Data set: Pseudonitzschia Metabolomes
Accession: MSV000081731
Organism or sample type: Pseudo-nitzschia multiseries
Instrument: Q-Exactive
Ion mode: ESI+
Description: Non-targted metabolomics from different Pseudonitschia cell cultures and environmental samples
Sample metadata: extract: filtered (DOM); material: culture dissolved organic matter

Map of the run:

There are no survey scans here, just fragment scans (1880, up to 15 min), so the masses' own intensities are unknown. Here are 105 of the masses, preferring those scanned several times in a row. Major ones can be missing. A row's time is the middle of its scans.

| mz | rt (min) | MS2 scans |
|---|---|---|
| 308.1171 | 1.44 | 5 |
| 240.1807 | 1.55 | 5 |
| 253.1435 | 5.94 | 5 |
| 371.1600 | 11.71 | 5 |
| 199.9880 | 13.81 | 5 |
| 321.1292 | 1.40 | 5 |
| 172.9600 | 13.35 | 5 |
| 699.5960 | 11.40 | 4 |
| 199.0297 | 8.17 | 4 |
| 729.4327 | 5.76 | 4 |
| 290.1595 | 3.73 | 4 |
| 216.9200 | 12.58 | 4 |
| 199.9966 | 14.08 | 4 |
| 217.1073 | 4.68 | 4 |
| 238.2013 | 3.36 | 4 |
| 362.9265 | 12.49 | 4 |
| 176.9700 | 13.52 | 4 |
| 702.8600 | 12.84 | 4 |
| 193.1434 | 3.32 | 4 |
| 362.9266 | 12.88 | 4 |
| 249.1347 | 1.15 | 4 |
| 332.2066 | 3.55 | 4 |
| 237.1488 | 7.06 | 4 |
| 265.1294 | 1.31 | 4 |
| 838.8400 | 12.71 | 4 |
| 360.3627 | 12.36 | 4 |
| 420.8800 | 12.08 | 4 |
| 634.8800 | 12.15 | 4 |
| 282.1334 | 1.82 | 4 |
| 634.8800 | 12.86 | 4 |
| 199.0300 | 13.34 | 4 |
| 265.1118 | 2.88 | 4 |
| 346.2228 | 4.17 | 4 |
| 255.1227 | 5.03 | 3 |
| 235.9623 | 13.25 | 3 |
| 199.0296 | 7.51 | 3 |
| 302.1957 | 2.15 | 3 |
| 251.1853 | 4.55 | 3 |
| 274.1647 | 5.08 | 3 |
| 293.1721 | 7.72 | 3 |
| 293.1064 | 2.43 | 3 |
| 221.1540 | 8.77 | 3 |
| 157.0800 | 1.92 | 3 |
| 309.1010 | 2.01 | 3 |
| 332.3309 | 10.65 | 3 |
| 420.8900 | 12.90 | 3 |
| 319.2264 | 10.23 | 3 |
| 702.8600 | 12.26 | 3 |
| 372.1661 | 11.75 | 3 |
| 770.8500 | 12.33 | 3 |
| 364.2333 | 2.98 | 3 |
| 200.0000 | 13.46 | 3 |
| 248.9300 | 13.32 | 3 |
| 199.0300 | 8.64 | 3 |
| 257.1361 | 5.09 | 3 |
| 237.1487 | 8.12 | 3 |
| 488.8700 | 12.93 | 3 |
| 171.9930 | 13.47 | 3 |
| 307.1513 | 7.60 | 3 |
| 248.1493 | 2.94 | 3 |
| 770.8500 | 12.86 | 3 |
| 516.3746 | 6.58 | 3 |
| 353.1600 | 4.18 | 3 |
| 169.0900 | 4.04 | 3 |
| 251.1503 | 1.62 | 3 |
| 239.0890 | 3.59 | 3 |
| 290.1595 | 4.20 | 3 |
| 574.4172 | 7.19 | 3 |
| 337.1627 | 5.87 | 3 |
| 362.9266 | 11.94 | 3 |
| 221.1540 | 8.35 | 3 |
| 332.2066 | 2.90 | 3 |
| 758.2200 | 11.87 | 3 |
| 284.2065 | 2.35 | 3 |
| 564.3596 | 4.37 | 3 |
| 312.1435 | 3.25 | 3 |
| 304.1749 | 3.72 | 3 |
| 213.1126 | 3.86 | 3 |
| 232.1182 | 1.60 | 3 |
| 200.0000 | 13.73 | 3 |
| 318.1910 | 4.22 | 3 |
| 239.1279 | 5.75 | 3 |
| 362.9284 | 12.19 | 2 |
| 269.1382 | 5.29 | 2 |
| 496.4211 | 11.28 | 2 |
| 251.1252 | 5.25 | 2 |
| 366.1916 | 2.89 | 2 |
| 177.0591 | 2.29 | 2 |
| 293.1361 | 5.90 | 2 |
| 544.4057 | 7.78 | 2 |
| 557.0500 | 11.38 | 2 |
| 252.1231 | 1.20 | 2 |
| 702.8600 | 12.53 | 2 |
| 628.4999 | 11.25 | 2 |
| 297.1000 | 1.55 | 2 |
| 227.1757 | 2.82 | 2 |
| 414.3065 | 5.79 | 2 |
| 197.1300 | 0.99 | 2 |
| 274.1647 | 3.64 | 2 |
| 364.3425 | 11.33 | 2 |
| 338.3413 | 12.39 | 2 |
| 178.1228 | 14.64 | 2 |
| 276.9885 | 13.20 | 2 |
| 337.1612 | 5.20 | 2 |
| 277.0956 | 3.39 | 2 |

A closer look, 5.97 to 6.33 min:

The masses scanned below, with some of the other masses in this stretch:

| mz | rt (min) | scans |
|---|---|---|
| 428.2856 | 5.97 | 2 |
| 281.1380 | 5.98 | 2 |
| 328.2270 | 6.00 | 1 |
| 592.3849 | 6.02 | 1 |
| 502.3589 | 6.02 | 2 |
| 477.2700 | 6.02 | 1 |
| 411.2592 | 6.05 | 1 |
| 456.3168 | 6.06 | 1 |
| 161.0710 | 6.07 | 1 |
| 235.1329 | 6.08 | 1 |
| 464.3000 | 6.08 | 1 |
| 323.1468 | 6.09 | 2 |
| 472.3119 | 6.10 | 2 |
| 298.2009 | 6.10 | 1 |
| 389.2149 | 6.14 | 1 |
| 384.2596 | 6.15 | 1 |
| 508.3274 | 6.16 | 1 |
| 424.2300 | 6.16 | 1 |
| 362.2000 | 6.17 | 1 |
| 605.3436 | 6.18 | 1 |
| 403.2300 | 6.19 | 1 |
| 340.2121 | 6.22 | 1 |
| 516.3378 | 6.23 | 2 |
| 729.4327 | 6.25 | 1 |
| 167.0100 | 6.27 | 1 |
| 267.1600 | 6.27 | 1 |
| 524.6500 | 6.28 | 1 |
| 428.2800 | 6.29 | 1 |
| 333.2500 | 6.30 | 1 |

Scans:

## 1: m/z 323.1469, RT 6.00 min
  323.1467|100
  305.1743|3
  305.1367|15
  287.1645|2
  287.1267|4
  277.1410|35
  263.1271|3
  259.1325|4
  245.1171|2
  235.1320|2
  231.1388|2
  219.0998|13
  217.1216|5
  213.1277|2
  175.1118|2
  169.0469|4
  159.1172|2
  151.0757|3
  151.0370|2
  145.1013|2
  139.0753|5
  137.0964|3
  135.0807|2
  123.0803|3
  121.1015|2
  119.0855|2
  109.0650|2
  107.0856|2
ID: Best ion formula, uncertain: C15H24NaO6+. This scan alone may not settle the call.
Peak formulas, by exact mass:
- 107.0856 C8H11+
- 109.0650 C7H9O+
- 119.0855 C9H11+
- 121.1015 C9H13+
- 123.0803 C8H11O+
- 135.0807 C9H11O+
- 137.0964 C9H13O+
- 139.0753 C8H11O2+
- 145.1013 C11H13+
- 151.0370 C6H8NaO3+
- 151.0757 C9H11O2+
- 159.1172 C12H15+
- 169.0469 C6H10NaO4+
- 175.1118 C12H15O+
- 217.1216 C14H17O2+
- 219.0998 C11H16NaO3+
- 231.1388 C15H19O2+
- 245.1171 C15H17O3+
- 263.1271 C15H19O4+
- 277.1410 C14H22NaO4+ (CH2O2 lost)
- 305.1367 C15H22NaO5+ (H2O lost)
- 323.1467 precursor

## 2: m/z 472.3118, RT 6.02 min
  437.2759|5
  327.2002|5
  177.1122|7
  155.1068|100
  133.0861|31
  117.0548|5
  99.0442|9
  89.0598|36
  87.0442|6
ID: Likely formula C21H42O10 ([M+NH4]+, ion C21H46NO10+).
Peak formulas, by exact mass:
- 87.0442 C4H7O2+
- 89.0598 C4H9O2+
- 99.0442 C5H7O2+
- 117.0548 C5H9O3+
- 133.0861 C6H13O3+
- 155.1068 C9H15O2+
- 177.1122 C8H17O4+
- 437.2759 C21H41O9+ (H2O + NH3 lost)

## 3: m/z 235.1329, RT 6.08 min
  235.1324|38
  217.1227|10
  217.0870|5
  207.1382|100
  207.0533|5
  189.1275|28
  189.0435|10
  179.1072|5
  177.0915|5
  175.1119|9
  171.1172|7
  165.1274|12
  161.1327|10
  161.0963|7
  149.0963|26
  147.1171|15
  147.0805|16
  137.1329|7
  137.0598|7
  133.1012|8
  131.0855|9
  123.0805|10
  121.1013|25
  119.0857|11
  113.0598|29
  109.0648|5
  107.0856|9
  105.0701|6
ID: Ion formula C14H19O3+; adduct and structure open.
Peak formulas, by exact mass:
- 105.0701 C8H9+
- 107.0856 C8H11+
- 109.0648 C7H9O+
- 113.0598 C6H9O2+
- 119.0857 C9H11+
- 121.1013 C9H13+
- 123.0805 C8H11O+
- 131.0855 C10H11+
- 133.1012 C10H13+
- 137.0598 C8H9O2+ (C6H10O lost)
- 137.1329 C10H17+ (C4H2O3 lost)
- 147.0805 C10H11O+ (C4H8O2 lost)
- 147.1171 C11H15+ (C3H4O3 lost)
- 149.0963 C10H13O+ (C4H6O2 lost)
- 161.0963 C11H13O+ (C3H6O2 lost)
- 161.1327 C12H17+ (C2H2O3 lost)
- 165.1274 C11H17O+ (C3H2O2 lost)
- 171.1172 C13H15+ (CH2O2 + H2O lost)
- 175.1119 C12H15O+ (C2H4O2 lost)
- 177.0915 C11H13O2+ (C3H6O lost)
- 179.1072 C11H15O2+ (C3H4O lost)
- 189.1275 C13H17O+ (CH2O2 lost)
- 207.1382 C13H19O2+ (CO lost)
- 217.1227 C14H17O2+ (H2O lost)
- 235.1324 precursor

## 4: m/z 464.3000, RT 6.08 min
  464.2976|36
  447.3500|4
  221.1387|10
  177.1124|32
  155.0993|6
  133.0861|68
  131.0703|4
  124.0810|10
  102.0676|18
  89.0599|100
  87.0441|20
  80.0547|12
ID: Fragments with one fitting formula: 133.0861 C6H13O3+, 89.0599 C4H9O2+, 87.0441 C4H7O2+. Formula candidates: C26H42NO6+ 0.32.

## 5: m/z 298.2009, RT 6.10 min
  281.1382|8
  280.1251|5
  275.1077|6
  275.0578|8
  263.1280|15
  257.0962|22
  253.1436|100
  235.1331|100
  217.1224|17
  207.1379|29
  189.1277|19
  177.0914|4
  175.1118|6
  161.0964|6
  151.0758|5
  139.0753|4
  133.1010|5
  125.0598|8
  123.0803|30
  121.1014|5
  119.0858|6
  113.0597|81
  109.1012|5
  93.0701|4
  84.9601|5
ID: Best ion formula, uncertain: C16H28NO4+.
Peak formulas, by exact mass:
- 93.0701 C7H9+
- 109.1012 C8H13+
- 113.0597 C6H9O2+
- 119.0858 C9H11+
- 121.1014 C9H13+
- 123.0803 C8H11O+
- 125.0598 C7H9O2+
- 133.1010 C10H13+
- 139.0753 C8H11O2+
- 151.0758 C9H11O2+
- 161.0964 C11H13O+
- 189.1277 C13H17O+
- 207.1379 C13H19O2+ (C3H9NO2 lost)
- 217.1224 C14H17O2+
- 235.1331 C14H19O3+
- 253.1436 C14H21O4+ (C2H7N lost)

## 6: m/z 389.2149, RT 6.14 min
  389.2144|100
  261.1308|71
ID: Likely formula C17H34O8 ([M+Na]+, ion C17H34NaO8+). Another ion of the same compound would help confirm this.
Peak formulas, by exact mass:
- 261.1308 C10H22NaO6+
- 389.2144 precursor

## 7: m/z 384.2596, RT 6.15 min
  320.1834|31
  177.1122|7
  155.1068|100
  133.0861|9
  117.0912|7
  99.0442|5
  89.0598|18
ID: Appears at about the same time as scan 6, and together they fit one molecule, C17H34O8, as [M+Na]+ there and [M+NH4]+ here. The ion is then C17H38NO8+.
Peak formulas, by exact mass:
- 89.0598 C4H9O2+
- 99.0442 C5H7O2+
- 117.0912 C6H13O2+
- 133.0861 C6H13O3+
- 155.1068 C9H15O2+
- 177.1122 C8H17O4+

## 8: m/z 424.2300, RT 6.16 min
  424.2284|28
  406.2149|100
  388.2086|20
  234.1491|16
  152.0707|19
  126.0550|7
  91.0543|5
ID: Precursor loses 2 H2O to 388.2086. Fragments with one fitting formula: 152.0707 C8H10NO2+, 126.0550 C6H8NO2+, 91.0543 C7H7+.

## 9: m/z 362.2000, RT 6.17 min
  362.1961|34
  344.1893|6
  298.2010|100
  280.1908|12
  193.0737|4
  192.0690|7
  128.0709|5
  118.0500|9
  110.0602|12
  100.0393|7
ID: Likely formula C17H31NO5S ([M+H]+, ion C17H32NO5S+). Another ion of the same compound would help confirm this.
Peak formulas, by exact mass:
- 100.0393 C4H6NO2+
- 110.0602 C6H8NO+
- 118.0500 C4H8NO3+
- 128.0709 C6H10NO2+
- 192.0690 C7H14NO3S+
- 280.1908 C16H26NO3+
- 298.2010 C16H28NO4+ (CH4OS lost)
- 344.1893 C17H30NO4S+ (H2O lost)
- 362.1961 precursor

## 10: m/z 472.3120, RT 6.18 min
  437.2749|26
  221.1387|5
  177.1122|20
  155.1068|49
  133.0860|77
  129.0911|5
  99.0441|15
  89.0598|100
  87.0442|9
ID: Likely formula C21H42O10 ([M+NH4]+, ion C21H46NO10+).
Peak formulas, by exact mass:
- 87.0442 C4H7O2+
- 89.0598 C4H9O2+
- 99.0441 C5H7O2+
- 129.0911 C7H13O2+
- 133.0860 C6H13O3+
- 155.1068 C9H15O2+
- 177.1122 C8H17O4+
- 221.1387 C10H21O5+
- 437.2749 C21H41O9+ (H2O + NH3 lost)

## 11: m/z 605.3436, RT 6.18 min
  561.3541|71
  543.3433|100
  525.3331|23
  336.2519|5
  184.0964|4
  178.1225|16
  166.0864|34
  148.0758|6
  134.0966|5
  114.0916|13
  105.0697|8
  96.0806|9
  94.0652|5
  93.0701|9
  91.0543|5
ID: Best ion formula, uncertain: C32H49N2O9+.
Peak formulas, by exact mass:
- 91.0543 C7H7+
- 93.0701 C7H9+
- 94.0652 C6H8N+
- 96.0806 C6H10N+
- 105.0697 C8H9+
- 114.0916 C6H12NO+
- 134.0966 C9H12N+
- 148.0758 C9H10NO+
- 166.0864 C9H12NO2+
- 178.1225 C11H16NO+
- 184.0964 C9H14NO3+
- 525.3331 C31H45N2O5+ (CH4O4 lost)
- 543.3433 C31H47N2O6+ (CH2O3 lost)
- 561.3541 C31H49N2O7+ (CO2 lost)

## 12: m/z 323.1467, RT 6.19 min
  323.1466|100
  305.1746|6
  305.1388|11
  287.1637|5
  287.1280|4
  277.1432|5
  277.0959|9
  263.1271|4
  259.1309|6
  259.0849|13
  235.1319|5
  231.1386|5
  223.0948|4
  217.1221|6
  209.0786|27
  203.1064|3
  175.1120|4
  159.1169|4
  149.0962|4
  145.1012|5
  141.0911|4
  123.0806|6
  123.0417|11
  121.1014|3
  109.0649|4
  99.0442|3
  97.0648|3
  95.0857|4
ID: Likely formula C15H24O6 ([M+Na]+, ion C15H24NaO6+).
Peak formulas, by exact mass:
- 95.0857 C7H11+
- 97.0648 C6H9O+
- 99.0442 C5H7O2+
- 109.0649 C7H9O+
- 121.1014 C9H13+
- 123.0417 C5H8NaO2+
- 123.0806 C8H11O+
- 141.0911 C8H13O2+
- 145.1012 C11H13+
- 149.0962 C10H13O+
- 159.1169 C12H15+
- 175.1120 C12H15O+
- 203.1064 C13H15O2+
- 209.0786 C9H14NaO4+
- 217.1221 C14H17O2+
- 223.0948 C10H16NaO4+
- 231.1386 C15H19O2+
- 259.1309 C14H20NaO3+ (CH2O2 + H2O lost)
- 263.1271 C15H19O4+
- 323.1466 precursor

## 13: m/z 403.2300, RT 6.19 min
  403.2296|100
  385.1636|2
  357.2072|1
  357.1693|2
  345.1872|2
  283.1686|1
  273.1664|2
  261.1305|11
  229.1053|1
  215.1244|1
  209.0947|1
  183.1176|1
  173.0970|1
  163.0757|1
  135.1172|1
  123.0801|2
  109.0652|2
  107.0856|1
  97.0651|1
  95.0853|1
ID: Best ion formula, uncertain: C24H35O3S+. Likely class: Steroids and steroid derivatives.
Structure candidates for C24H34O3S [M+H]+, most likely first:
- Spiroxasone, CC(=O)SC1CC2=CC(=O)CCC2(C)C2CCC3(C)C(CCC34CCCO4)C12 (0.38)
- CCC(=O)SC1CC2=CC(=O)CCC2(C)C2CCC3(C)C(C(C)=O)CCC3C12 (0.09)
- CC(=O)C12SC(C)(C)OC1CC1C3CCC4=CC(=O)CCC4(C)C3CCC12C (0.07)
- something else (0.46)
Peak formulas, by exact mass:
- 95.0853 C7H11+
- 97.0651 C6H9O+
- 107.0856 C8H11+
- 109.0652 C7H9O+
- 123.0801 C8H11O+
- 135.1172 C10H15+
- 163.0757 C10H11O2+
- 173.0970 C12H13O+
- 183.1176 C14H15+
- 229.1053 C15H17S+
- 261.1305 C16H21OS+
- 273.1664 C18H25S+
- 283.1686 C19H23O2+
- 345.1872 C21H29O2S+ (C3H6O lost)
- 403.2296 precursor

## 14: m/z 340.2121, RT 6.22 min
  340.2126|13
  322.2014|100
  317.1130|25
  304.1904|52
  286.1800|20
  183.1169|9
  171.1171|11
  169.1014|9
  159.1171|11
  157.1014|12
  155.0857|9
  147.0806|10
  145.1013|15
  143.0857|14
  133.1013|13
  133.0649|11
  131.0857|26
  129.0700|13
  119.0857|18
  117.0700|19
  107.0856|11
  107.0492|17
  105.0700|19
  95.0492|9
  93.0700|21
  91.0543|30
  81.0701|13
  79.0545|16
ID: Ion formula C18H30NO5+; adduct and structure open.
Peak formulas, by exact mass:
- 79.0545 C6H7+
- 81.0701 C6H9+
- 91.0543 C7H7+
- 93.0700 C7H9+
- 95.0492 C6H7O+
- 105.0700 C8H9+
- 107.0492 C7H7O+
- 107.0856 C8H11+
- 117.0700 C9H9+
- 119.0857 C9H11+
- 129.0700 C10H9+
- 131.0857 C10H11+
- 133.0649 C9H9O+
- 133.1013 C10H13+
- 143.0857 C11H11+
- 145.1013 C11H13+
- 147.0806 C10H11O+
- 155.0857 C12H11+
- 157.1014 C12H13+
- 159.1171 C12H15+
- 169.1014 C13H13+
- 171.1171 C13H15+
- 183.1169 C14H15+
- 286.1800 C18H24NO2+ (3 H2O lost)
- 304.1904 C18H26NO3+ (2 H2O lost)
- 322.2014 C18H28NO4+ (H2O lost)
- 340.2126 precursor

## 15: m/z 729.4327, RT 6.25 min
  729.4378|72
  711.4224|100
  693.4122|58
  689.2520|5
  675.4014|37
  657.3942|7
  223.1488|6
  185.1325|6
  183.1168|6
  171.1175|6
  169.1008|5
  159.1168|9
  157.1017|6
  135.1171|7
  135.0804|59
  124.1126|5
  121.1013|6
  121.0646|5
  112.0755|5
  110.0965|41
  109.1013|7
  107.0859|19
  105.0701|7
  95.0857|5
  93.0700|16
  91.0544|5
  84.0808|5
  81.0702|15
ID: Precursor loses H2O to 711.4224, 2 H2O to 693.4122, 3 H2O to 675.4014. Fragments with one fitting formula: 171.1175 C13H15+, 169.1008 C13H13+, 159.1168 C12H15+, 157.1017 C12H13+, 135.1171 C10H15+, 135.0804 C9H11O+, 121.1013 C9H13+, 110.0965 C7H12N+, 109.1013 C8H13+, 107.0859 C8H11+, 105.0701 C8H9+, 95.0857 C7H11+, 93.0700 C7H9+, 84.0808 C5H10N+, 81.0702 C6H9+. Formula candidates: C40H61N2O10+ 0.43.

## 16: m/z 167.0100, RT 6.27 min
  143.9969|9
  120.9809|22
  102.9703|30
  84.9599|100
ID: Likely calcium adduct ion: CaC3H8N2O2Na+.

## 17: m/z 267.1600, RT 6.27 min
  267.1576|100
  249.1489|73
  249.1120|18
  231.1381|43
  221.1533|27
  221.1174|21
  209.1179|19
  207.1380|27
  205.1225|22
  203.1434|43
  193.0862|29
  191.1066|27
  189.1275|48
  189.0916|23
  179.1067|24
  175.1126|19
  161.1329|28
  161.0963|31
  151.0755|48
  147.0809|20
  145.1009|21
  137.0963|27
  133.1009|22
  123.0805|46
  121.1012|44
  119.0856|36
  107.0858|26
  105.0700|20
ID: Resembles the [M+H]+ spectrum of Damsin (C=C1C(=O)OC2C1CCC(C)C1CCC(=O)C12C, m/z 249.1485); the precursor differs by +H2O. That gives C15H23O4+. Treat the relationship as a lead only.
Peak formulas, by exact mass:
- 105.0700 C8H9+
- 107.0858 C8H11+
- 119.0856 C9H11+
- 121.1012 C9H13+
- 123.0805 C8H11O+
- 133.1009 C10H13+
- 137.0963 C9H13O+
- 145.1009 C11H13+
- 147.0809 C10H11O+
- 151.0755 C9H11O2+
- 161.0963 C11H13O+
- 161.1329 C12H17+
- 175.1126 C12H15O+ (C3H8O3 lost)
- 179.1067 C11H15O2+ (C4H8O2 lost)
- 189.0916 C12H13O2+
- 189.1275 C13H17O+ (C2H6O3 lost)
- 191.1066 C12H15O2+ (C3H8O2 lost)
- 193.0862 C11H13O3+ (C4H10O lost)
- 203.1434 C14H19O+ (CH2O2 + H2O lost)
- 205.1225 C13H17O2+ (C2H6O2 lost)
- 207.1380 C13H19O2+ (C2H4O2 lost)
- 209.1179 C12H17O3+ (C3H6O lost)
- 221.1533 C14H21O2+ (CH2O2 lost)
- 231.1381 C15H19O2+ (2 H2O lost)
- 249.1489 C15H21O3+ (H2O lost)
- 267.1576 precursor

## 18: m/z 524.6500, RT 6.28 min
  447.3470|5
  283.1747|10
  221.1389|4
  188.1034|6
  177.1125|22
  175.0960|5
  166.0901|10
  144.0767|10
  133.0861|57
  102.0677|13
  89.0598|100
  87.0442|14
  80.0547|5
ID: Fragments with one fitting formula: 144.0767 C5H10N3O2+, 133.0861 C6H13O3+, 89.0598 C4H9O2+, 87.0442 C4H7O2+.

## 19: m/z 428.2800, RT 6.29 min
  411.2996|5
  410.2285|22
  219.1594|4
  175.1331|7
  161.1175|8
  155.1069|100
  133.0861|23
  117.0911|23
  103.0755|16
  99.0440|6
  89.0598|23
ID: Best ion formula, uncertain: C26H38NO4+.
Peak formulas, by exact mass:
- 99.0440 C5H7O2+
- 103.0755 C5H11O2+
- 117.0911 C6H13O2+
- 155.1069 C9H15O2+
- 161.1175 C8H17O3+
- 175.1331 C9H19O3+
- 219.1594 C11H23O4+

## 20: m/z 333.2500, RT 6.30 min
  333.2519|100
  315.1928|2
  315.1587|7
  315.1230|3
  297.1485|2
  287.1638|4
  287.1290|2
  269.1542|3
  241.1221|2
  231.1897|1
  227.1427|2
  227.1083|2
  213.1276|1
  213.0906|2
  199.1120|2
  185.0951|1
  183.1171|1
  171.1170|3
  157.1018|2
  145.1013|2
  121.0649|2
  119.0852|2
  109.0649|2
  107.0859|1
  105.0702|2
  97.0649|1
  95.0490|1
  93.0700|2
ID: Fragments with one fitting formula: 121.0649 C8H9O+, 119.0852 C9H11+, 109.0649 C7H9O+, 107.0859 C8H11+, 105.0702 C8H9+, 97.0649 C6H9O+, 93.0700 C7H9+.

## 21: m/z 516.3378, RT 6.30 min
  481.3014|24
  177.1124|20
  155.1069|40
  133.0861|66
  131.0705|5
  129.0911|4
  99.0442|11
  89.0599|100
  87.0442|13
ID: Likely formula C23H46O11 ([M+NH4]+, ion C23H50NO11+).
Peak formulas, by exact mass:
- 87.0442 C4H7O2+
- 89.0599 C4H9O2+
- 99.0442 C5H7O2+
- 129.0911 C7H13O2+
- 131.0705 C6H11O3+
- 133.0861 C6H13O3+
- 155.1069 C9H15O2+
- 177.1124 C8H17O4+
- 481.3014 C23H45O10+ (H2O + NH3 lost)

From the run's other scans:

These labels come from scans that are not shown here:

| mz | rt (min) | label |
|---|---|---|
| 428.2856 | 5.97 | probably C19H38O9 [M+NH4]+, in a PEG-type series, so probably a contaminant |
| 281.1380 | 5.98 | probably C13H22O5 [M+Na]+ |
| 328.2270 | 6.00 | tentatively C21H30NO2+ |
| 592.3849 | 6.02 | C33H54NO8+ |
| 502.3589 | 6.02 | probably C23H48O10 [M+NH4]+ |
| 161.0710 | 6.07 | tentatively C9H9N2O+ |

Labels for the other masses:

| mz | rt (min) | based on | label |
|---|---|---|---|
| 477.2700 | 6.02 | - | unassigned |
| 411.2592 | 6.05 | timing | probably [M+H]+ of the molecule that gives 428.2856 (C19H38O9), in a PEG-type series, so probably a contaminant |
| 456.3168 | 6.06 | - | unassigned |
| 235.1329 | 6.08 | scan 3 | C14H19O3+ |
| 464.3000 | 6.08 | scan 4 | unassigned |
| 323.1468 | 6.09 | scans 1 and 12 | probably C15H24O6 [M+Na]+ |
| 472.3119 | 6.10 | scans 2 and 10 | probably C21H42O10 [M+NH4]+, in a PEG-type series, so probably a contaminant |
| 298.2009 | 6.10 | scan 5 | tentatively C16H28NO4+ |
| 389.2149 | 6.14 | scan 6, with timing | probably [M+Na]+ of the molecule that gives 384.2596 (C17H34O8), in a PEG-type series, so probably a contaminant |
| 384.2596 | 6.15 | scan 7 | probably C17H34O8 [M+NH4]+, in a PEG-type series, so probably a contaminant |
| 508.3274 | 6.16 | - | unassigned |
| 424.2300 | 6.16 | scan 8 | unassigned |
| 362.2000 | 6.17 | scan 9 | probably C17H31NO5S [M+H]+ |
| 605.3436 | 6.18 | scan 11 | tentatively C32H49N2O9+ |
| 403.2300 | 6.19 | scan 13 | tentatively C24H35O3S+ |
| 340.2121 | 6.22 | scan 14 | C18H30NO5+ |
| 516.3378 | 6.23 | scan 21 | probably C23H46O11 [M+NH4]+, in a PEG-type series, so probably a contaminant |
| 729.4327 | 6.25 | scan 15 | unassigned |
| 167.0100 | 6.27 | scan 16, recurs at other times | probably a calcium adduct ion (perhaps background, or a peak's tail) |
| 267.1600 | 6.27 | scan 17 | C15H23O4+ |
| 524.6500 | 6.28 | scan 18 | unassigned |
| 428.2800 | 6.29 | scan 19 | tentatively C26H38NO4+ |
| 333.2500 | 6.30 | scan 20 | unassigned |

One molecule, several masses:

- At 5.97 min, 2 masses probably come from one molecule, C19H38O9, in a PEG-type series, so probably a contaminant: 428.2856 [M+NH4]+ and 411.2592 [M+H]+.
- At 6.15 min, 2 masses probably come from one molecule, C17H34O8, in a PEG-type series, so probably a contaminant: 384.2596 [M+NH4]+ and 389.2149 [M+Na]+.